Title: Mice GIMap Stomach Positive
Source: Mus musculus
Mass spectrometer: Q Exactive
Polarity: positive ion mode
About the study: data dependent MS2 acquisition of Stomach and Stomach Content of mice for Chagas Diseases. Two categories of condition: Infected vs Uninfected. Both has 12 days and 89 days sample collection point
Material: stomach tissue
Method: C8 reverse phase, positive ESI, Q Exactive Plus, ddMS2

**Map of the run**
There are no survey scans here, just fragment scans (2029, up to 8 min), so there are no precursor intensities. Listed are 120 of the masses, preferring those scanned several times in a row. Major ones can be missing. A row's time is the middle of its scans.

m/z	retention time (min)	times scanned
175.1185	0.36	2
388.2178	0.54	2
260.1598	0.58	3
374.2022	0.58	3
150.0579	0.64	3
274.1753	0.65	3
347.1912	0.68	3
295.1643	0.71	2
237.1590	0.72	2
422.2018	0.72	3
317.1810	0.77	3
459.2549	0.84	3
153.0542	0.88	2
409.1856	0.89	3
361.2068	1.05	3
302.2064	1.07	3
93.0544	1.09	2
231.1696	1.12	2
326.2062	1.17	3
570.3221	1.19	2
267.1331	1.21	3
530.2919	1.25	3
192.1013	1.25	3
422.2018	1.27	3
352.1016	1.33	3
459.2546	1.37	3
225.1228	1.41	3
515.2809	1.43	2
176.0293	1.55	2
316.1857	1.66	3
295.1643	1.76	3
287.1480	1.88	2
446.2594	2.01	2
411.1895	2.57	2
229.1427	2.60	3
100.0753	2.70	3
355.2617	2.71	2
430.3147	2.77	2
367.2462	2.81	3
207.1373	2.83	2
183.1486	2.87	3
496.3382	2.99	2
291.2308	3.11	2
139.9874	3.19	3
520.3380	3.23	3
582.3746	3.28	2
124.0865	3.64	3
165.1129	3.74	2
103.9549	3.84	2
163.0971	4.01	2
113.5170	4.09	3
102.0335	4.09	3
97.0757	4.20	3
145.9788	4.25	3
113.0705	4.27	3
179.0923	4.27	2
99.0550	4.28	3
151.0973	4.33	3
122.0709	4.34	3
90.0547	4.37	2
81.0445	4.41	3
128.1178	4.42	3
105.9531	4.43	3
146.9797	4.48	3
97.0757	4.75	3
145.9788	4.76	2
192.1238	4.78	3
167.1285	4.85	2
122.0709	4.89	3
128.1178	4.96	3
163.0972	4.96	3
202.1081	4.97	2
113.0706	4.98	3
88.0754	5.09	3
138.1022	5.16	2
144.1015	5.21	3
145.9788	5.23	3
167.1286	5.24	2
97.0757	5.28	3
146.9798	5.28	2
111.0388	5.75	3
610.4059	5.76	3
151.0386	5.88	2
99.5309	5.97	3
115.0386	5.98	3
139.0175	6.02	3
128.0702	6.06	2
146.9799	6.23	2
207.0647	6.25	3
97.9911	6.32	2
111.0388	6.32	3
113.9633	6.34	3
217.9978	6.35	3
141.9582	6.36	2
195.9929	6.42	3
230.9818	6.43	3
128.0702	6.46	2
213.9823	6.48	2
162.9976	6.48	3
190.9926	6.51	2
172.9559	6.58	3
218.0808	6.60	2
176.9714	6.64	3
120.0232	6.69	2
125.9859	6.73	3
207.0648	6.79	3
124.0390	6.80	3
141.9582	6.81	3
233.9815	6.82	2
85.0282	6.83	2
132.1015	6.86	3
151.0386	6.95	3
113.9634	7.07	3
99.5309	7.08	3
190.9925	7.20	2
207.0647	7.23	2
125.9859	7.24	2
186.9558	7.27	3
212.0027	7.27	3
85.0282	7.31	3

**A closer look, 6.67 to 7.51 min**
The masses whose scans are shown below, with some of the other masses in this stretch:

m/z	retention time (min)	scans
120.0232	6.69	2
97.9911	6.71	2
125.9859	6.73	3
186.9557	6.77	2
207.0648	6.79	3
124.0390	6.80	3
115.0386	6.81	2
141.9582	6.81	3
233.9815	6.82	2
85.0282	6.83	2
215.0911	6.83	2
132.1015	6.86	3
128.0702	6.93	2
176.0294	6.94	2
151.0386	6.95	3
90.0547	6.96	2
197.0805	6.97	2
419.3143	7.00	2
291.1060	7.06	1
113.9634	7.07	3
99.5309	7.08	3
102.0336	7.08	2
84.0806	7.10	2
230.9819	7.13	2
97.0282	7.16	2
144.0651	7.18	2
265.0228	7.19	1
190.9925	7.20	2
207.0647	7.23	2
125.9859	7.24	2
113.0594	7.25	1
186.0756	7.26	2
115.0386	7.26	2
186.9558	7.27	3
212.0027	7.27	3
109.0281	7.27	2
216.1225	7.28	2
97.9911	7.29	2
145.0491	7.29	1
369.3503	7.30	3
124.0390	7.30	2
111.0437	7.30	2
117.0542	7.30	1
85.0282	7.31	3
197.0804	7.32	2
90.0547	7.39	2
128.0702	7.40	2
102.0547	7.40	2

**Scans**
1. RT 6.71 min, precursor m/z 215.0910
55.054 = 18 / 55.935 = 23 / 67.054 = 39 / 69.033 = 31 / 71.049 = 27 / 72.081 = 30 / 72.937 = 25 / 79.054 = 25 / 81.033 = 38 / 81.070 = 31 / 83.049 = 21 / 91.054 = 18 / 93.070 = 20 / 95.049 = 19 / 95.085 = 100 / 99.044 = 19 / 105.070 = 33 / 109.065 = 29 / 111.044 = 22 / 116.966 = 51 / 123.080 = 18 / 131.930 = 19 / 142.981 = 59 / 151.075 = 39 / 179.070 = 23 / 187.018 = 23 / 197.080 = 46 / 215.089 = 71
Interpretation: Neutral losses: H2O to 197.080, 2 H2O to 179.070, CH2O2 + H2O to 151.075, C6H10O4 to 69.033. Fragments with one fitting formula: 151.075 C9H11O2+, 123.080 C8H11O+, 111.044 C6H7O2+, 109.065 C7H9O+, 105.070 C8H9+, 99.044 C5H7O2+, 95.085 C7H11+, 95.049 C6H7O+, 93.070 C7H9+, 91.054 C7H7+, 83.049 C5H7O+, 81.070 C6H9+, 81.033 C5H5O+, 79.054 C6H7+, 72.081 C4H10N+, 71.049 C4H7O+, 69.033 C4H5O+, 67.054 C5H7+, 55.054 C4H7+. Possible markers: 91.054 (benzyl or tropylium). Formula: undetermined. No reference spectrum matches.

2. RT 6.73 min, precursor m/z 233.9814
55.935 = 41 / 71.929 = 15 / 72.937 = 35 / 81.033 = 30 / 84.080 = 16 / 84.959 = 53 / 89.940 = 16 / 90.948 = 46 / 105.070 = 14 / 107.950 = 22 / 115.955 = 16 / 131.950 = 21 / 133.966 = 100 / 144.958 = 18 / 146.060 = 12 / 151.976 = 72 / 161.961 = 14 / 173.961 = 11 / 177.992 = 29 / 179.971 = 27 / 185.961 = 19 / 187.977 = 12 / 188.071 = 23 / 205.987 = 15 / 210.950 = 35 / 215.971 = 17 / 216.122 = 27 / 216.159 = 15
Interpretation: Likely inorganic or metal-containing ion.

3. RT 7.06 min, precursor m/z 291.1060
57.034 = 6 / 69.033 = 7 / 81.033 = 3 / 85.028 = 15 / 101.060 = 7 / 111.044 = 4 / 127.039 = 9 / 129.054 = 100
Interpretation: [M+H]+ of C12H18O8; a weak lead is 2,5-dimethyl-4-hydroxy-3(2H)-furanone beta-glucopyranoside, CC1=C(OC2OC(CO)C(O)C(O)C2O)C(=O)C(C)O1 or something close to it.
Ranked candidates for C12H18O8 [M+H]+:
2,5-dimethyl-4-hydroxy-3(2H)-furanone beta-glucopyranoside, CC1=C(OC2OC(CO)C(O)C(O)C2O)C(=O)C(C)O1 46%
CC1=C(OC2OC(CO)C(O)C(O)C2O)C(=O)OC1C 7%
CC1=C(OC2OC(CO)C(O)C(O)C2O)OC(C)C1=O 4%
none of these 43%
Annotated peaks:
m/z 57.034 C3H5O+
m/z 69.033 C4H5O+
m/z 85.028 C4H5O2+
m/z 101.060 C5H9O2+
m/z 127.039 C6H7O3+
m/z 129.054 C6H9O3+

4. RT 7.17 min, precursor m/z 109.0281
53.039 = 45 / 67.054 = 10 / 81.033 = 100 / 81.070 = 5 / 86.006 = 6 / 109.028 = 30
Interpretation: Composition C6H5O2+; not identified further.
Annotated peaks:
m/z 53.039 C4H5+ loss of C2O2
m/z 81.033 C5H5O+ loss of CO
m/z 109.028 C6H5O2+ (precursor)

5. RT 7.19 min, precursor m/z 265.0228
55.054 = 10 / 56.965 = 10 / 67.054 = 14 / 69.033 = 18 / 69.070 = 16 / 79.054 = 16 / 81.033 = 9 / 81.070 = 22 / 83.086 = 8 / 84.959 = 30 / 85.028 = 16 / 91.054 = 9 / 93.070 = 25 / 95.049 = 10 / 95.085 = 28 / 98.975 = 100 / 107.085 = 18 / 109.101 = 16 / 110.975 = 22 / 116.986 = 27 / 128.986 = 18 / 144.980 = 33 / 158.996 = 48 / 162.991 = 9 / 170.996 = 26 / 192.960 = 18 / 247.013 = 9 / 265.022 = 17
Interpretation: Neutral losses: C6H12O6 to 84.959. Fragments with one fitting formula: 85.028 C4H5O2+, 81.033 C5H5O+, 69.033 C4H5O+, 55.054 C4H7+. Formula: undetermined. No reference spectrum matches.

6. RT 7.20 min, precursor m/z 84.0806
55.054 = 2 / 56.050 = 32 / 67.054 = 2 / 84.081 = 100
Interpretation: Composition C5H10N+; not identified further.
Annotated peaks:
m/z 55.054 C4H7+ loss of CH3N
m/z 56.050 C3H6N+ loss of C2H4
m/z 67.054 C5H7+ loss of NH3
m/z 84.081 C5H10N+ (precursor)

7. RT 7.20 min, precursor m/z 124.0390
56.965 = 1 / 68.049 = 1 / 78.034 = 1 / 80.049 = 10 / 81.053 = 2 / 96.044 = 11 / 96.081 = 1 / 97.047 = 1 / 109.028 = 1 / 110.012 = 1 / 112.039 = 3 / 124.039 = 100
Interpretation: Composition C6H6NO2+; not identified further.
Annotated peaks:
m/z 68.049 C4H6N+ loss of C2O2
m/z 78.034 C5H4N+ loss of CH2O2
m/z 80.049 C5H6N+ loss of CO2
m/z 96.044 C5H6NO+ loss of CO
m/z 124.039 C6H6NO2+ (precursor)

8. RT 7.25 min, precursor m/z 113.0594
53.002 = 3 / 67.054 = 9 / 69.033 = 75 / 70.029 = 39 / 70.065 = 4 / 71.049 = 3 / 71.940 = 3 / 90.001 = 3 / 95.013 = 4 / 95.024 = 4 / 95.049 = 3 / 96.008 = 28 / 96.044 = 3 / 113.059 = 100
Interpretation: Composition C6H9O2+; not identified further.
Ranked candidates for C6H10O3 [M+H-H2O]+:
(Hydroxyethyl)methacrylate, C=C(C)C(=O)OCCO 49%
none of these 51%
Annotated peaks:
m/z 67.054 C5H7+ loss of CH2O2
m/z 69.033 C4H5O+ loss of C2H4O
m/z 95.049 C6H7O+ loss of H2O
m/z 113.059 C6H9O2+ (precursor)

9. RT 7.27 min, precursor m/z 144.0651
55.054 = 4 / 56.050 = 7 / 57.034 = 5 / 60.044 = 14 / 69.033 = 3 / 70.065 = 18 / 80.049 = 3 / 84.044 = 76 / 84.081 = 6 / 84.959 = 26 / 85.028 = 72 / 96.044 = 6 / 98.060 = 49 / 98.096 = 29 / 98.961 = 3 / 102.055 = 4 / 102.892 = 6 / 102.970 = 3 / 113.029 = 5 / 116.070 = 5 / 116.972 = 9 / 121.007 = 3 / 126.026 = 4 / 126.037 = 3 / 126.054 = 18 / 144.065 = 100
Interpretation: Composition C6H10NO3+; not identified further.
Annotated peaks:
m/z 55.054 C4H7+ loss of C2H3NO3
m/z 56.050 C3H6N+ loss of C3H4O3
m/z 57.034 C3H5O+ loss of C3H5NO2
m/z 60.044 C2H6NO+ loss of C4H4O2
m/z 70.065 C4H8N+ loss of C2H2O3
m/z 84.044 C4H6NO+ loss of C2H4O2
m/z 85.028 C4H5O2+ loss of C2H5NO
m/z 96.044 C5H6NO+ loss of CH4O2
m/z 98.060 C5H8NO+ loss of CH2O2
m/z 102.055 C4H8NO2+ loss of C2H2O
m/z 116.070 C5H10NO2+ loss of CO
m/z 126.054 C6H8NO2+ loss of H2O
m/z 144.065 C6H10NO3+ (precursor)

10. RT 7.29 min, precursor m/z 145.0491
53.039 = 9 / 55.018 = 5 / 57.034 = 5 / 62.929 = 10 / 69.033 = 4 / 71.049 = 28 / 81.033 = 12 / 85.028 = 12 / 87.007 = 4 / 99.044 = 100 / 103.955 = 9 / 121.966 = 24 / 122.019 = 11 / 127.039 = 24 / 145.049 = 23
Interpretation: Composition C6H9O4+; not identified further.
Annotated peaks:
m/z 53.039 C4H5+ loss of C2H4O4
m/z 55.018 C3H3O+ loss of C3H6O3
m/z 57.034 C3H5O+ loss of C3H4O3
m/z 69.033 C4H5O+ loss of C2H4O3
m/z 71.049 C4H7O+ loss of C2H2O3
m/z 81.033 C5H5O+ loss of CH2O2 + H2O
m/z 85.028 C4H5O2+ loss of C2H4O2
m/z 99.044 C5H7O2+ loss of CH2O2
m/z 127.039 C6H7O3+ loss of H2O
m/z 145.049 C6H9O4+ (precursor)

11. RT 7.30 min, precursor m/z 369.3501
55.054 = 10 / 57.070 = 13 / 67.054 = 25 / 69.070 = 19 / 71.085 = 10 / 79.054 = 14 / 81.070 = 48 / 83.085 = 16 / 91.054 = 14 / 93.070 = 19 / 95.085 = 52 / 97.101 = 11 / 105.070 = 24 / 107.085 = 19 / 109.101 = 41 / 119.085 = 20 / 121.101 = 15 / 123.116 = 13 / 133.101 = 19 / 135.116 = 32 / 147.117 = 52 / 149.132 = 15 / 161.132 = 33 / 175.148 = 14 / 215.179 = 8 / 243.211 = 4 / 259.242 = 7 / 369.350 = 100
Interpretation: Composition C27H45+; not identified further. Class: Steroids and steroid derivatives.
Annotated peaks:
m/z 55.054 C4H7+
m/z 57.070 C4H9+
m/z 67.054 C5H7+
m/z 69.070 C5H9+
m/z 71.085 C5H11+
m/z 79.054 C6H7+
m/z 81.070 C6H9+
m/z 83.085 C6H11+
m/z 91.054 C7H7+
m/z 93.070 C7H9+
m/z 95.085 C7H11+
m/z 97.101 C7H13+
m/z 105.070 C8H9+
m/z 107.085 C8H11+
m/z 109.101 C8H13+
m/z 119.085 C9H11+
m/z 121.101 C9H13+
m/z 123.116 C9H15+
m/z 133.101 C10H13+
m/z 135.116 C10H15+
m/z 147.117 C11H15+
m/z 149.132 C11H17+
m/z 161.132 C12H17+
m/z 175.148 C13H19+
m/z 215.179 C16H23+
m/z 243.211 C18H27+
m/z 259.242 C19H31+
m/z 369.350 C27H45+ (precursor)

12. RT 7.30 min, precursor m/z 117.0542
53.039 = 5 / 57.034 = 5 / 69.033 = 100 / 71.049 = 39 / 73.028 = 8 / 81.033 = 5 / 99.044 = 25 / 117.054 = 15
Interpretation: Composition C5H9O3+; not identified further.
Annotated peaks:
m/z 53.039 C4H5+ loss of CH2O2 + H2O
m/z 57.034 C3H5O+ loss of C2H4O2
m/z 69.033 C4H5O+ loss of CH4O2
m/z 71.049 C4H7O+ loss of CH2O2
m/z 73.028 C3H5O2+ loss of C2H4O
m/z 81.033 C5H5O+ loss of 2 H2O
m/z 99.044 C5H7O2+ loss of H2O
m/z 117.054 C5H9O3+ (precursor)

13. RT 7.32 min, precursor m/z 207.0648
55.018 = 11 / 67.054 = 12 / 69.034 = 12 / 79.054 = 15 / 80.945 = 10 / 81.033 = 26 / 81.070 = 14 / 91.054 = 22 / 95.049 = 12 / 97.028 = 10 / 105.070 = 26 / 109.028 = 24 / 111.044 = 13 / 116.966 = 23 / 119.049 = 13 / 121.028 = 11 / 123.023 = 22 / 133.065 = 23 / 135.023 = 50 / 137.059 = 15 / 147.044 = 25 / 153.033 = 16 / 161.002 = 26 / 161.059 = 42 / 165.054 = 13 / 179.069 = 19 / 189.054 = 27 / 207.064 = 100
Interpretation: Composition C11H11O4+; not identified further.
Annotated peaks:
m/z 55.018 C3H3O+
m/z 67.054 C5H7+
m/z 69.034 C4H5O+
m/z 79.054 C6H7+
m/z 81.033 C5H5O+
m/z 91.054 C7H7+
m/z 95.049 C6H7O+
m/z 97.028 C5H5O2+
m/z 105.070 C8H9+
m/z 109.028 C6H5O2+ loss of C5H6O2
m/z 111.044 C6H7O2+ loss of C5H4O2
m/z 119.049 C8H7O+ loss of C3H4O3
m/z 121.028 C7H5O2+ loss of C4H6O2
m/z 133.065 C9H9O+ loss of C2H2O3
m/z 137.059 C8H9O2+ loss of C3H2O2
m/z 147.044 C9H7O2+ loss of C2H4O2
m/z 161.059 C10H9O2+ loss of CH2O2
m/z 165.054 C9H9O3+ loss of C2H2O
m/z 179.069 C10H11O3+ loss of CO
m/z 189.054 C11H9O3+ loss of H2O
m/z 207.064 C11H11O4+ (precursor)

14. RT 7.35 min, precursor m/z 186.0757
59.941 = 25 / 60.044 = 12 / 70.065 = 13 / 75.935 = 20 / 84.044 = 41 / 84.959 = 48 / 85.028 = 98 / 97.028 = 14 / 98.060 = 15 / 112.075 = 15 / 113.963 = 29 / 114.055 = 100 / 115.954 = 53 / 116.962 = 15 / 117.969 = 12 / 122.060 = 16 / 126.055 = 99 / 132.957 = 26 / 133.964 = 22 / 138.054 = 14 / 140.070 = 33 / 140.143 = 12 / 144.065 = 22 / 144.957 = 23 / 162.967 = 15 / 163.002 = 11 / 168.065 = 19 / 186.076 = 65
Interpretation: Composition C8H12NO4+; not identified further.
Annotated peaks:
m/z 60.044 C2H6NO+
m/z 70.065 C4H8N+
m/z 84.044 C4H6NO+
m/z 85.028 C4H5O2+
m/z 97.028 C5H5O2+ loss of C3H7NO2
m/z 98.060 C5H8NO+ loss of C3H4O3
m/z 112.075 C6H10NO+ loss of C2H2O3
m/z 114.055 C5H8NO2+ loss of C3H4O2
m/z 122.060 C7H8NO+ loss of CH2O2 + H2O
m/z 126.055 C6H8NO2+ loss of C2H4O2
m/z 138.054 C7H8NO2+ loss of CH4O2
m/z 140.070 C7H10NO2+ loss of CH2O2
m/z 144.065 C6H10NO3+ loss of C2H2O
m/z 168.065 C8H10NO3+ loss of H2O
m/z 186.076 C8H12NO4+ (precursor)

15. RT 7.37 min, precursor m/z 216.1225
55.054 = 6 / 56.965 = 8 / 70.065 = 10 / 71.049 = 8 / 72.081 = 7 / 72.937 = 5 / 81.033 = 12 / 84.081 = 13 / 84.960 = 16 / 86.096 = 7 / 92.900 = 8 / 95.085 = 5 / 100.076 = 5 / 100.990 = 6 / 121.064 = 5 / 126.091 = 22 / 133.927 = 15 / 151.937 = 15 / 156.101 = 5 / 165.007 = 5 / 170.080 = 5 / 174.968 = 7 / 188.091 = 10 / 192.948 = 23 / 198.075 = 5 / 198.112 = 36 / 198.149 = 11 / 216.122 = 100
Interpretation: Composition C10H18NO4+; not identified further.
Annotated peaks:
m/z 55.054 C4H7+
m/z 70.065 C4H8N+
m/z 71.049 C4H7O+
m/z 72.081 C4H10N+
m/z 81.033 C5H5O+
m/z 84.081 C5H10N+
m/z 86.096 C5H12N+
m/z 95.085 C7H11+
m/z 100.076 C5H10NO+
m/z 121.064 C8H9O+
m/z 126.091 C7H12NO+ loss of C3H6O3
m/z 156.101 C8H14NO2+ loss of C2H4O2
m/z 170.080 C8H12NO3+ loss of C2H6O
m/z 188.091 C8H14NO4+ loss of C2H4
m/z 198.112 C10H16NO3+ loss of H2O
m/z 216.122 C10H18NO4+ (precursor)

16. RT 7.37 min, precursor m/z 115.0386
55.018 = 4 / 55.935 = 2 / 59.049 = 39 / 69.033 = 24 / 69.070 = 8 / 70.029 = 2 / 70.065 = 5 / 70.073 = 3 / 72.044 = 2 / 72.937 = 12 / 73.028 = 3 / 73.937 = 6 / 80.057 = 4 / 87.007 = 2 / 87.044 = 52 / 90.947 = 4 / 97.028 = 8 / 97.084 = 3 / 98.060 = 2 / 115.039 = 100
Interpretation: Composition C5H7O3+; not identified further. May be an in-source fragment.
Annotated peaks:
m/z 55.018 C3H3O+ loss of C2H4O2
m/z 59.049 C3H7O+ loss of C2O2
m/z 69.033 C4H5O+ loss of CH2O2
m/z 73.028 C3H5O2+ loss of C2H2O
m/z 87.007 C3H3O3+ loss of C2H4
m/z 87.044 C4H7O2+ loss of CO
m/z 97.028 C5H5O2+ loss of H2O
m/z 115.039 C5H7O3+ (precursor)

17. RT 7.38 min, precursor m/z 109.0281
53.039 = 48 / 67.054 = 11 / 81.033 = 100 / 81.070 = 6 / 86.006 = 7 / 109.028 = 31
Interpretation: Composition C6H5O2+; not identified further.
Annotated peaks:
m/z 53.039 C4H5+ loss of C2O2
m/z 81.033 C5H5O+ loss of CO
m/z 109.028 C6H5O2+ (precursor)

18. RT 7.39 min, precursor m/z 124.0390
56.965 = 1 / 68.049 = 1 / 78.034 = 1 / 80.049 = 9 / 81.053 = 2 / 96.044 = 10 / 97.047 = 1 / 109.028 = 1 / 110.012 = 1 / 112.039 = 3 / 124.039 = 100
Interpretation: Composition C6H6NO2+; not identified further.
Annotated peaks:
m/z 68.049 C4H6N+ loss of C2O2
m/z 78.034 C5H4N+ loss of CH2O2
m/z 80.049 C5H6N+ loss of CO2
m/z 96.044 C5H6NO+ loss of CO
m/z 124.039 C6H6NO2+ (precursor)

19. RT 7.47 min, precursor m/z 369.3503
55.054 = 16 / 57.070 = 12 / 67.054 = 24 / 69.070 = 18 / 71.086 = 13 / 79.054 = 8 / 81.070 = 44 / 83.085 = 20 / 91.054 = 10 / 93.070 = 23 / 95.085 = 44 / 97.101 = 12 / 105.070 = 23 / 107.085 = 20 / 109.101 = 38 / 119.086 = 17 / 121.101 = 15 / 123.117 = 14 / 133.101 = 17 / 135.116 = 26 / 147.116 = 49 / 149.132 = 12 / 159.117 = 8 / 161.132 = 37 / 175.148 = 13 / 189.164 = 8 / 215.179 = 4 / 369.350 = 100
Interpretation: Composition C27H45+; not identified further.
Annotated peaks:
m/z 55.054 C4H7+
m/z 57.070 C4H9+
m/z 67.054 C5H7+
m/z 69.070 C5H9+
m/z 71.086 C5H11+
m/z 79.054 C6H7+
m/z 81.070 C6H9+
m/z 83.085 C6H11+
m/z 91.054 C7H7+
m/z 93.070 C7H9+
m/z 95.085 C7H11+
m/z 97.101 C7H13+
m/z 105.070 C8H9+
m/z 107.085 C8H11+
m/z 109.101 C8H13+
m/z 119.086 C9H11+
m/z 121.101 C9H13+
m/z 123.117 C9H15+
m/z 133.101 C10H13+
m/z 135.116 C10H15+
m/z 147.116 C11H15+
m/z 149.132 C11H17+
m/z 159.117 C12H15+
m/z 161.132 C12H17+
m/z 175.148 C13H19+
m/z 189.164 C14H21+
m/z 215.179 C16H23+
m/z 369.350 C27H45+ (precursor)

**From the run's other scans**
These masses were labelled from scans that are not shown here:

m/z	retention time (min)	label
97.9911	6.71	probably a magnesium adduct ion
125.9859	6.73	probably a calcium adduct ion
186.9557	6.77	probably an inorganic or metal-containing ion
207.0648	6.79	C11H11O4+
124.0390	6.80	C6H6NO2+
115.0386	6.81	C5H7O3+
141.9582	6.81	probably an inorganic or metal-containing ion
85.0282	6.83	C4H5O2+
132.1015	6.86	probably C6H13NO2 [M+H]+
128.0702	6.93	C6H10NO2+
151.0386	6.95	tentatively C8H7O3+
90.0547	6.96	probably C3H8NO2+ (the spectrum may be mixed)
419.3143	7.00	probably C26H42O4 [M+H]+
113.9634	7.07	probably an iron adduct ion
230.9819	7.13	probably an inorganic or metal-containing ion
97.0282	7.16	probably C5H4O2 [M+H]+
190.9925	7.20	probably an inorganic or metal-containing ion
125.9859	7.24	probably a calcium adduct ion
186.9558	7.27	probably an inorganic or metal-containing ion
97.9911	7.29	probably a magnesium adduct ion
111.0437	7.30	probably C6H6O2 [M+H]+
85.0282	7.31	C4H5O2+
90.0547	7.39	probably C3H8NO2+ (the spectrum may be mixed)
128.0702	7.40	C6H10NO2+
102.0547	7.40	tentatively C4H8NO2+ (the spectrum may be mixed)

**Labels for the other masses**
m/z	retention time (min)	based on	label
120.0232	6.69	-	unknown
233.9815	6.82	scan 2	probably an inorganic or metal-containing ion
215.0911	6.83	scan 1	unknown
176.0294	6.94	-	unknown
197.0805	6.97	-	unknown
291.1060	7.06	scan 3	tentatively 2,5-dimethyl-4-hydroxy-3(2H)-furanone beta-glucopyranoside or an isomer, C12H18O8 [M+H]+
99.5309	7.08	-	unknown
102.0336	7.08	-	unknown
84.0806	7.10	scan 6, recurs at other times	C5H10N+ (perhaps background, or a peak's tail)
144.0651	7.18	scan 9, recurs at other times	C6H10NO3+ (perhaps background, or a peak's tail)
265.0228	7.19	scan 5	unknown
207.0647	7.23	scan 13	C11H11O4+
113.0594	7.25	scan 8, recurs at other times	C6H9O2+ (perhaps background, or a peak's tail)
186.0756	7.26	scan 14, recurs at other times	C8H12NO4+ (perhaps background, or a peak's tail)
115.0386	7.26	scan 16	C5H7O3+
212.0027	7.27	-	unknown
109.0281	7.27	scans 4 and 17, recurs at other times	C6H5O2+ (perhaps background, or a peak's tail)
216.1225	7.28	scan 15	C10H18NO4+
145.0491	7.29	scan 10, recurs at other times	C6H9O4+ (perhaps background, or a peak's tail)
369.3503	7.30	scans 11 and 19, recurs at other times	C27H45+ (perhaps background, or a peak's tail)
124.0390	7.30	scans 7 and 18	C6H6NO2+
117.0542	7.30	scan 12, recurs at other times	C5H9O3+ (perhaps background, or a peak's tail)
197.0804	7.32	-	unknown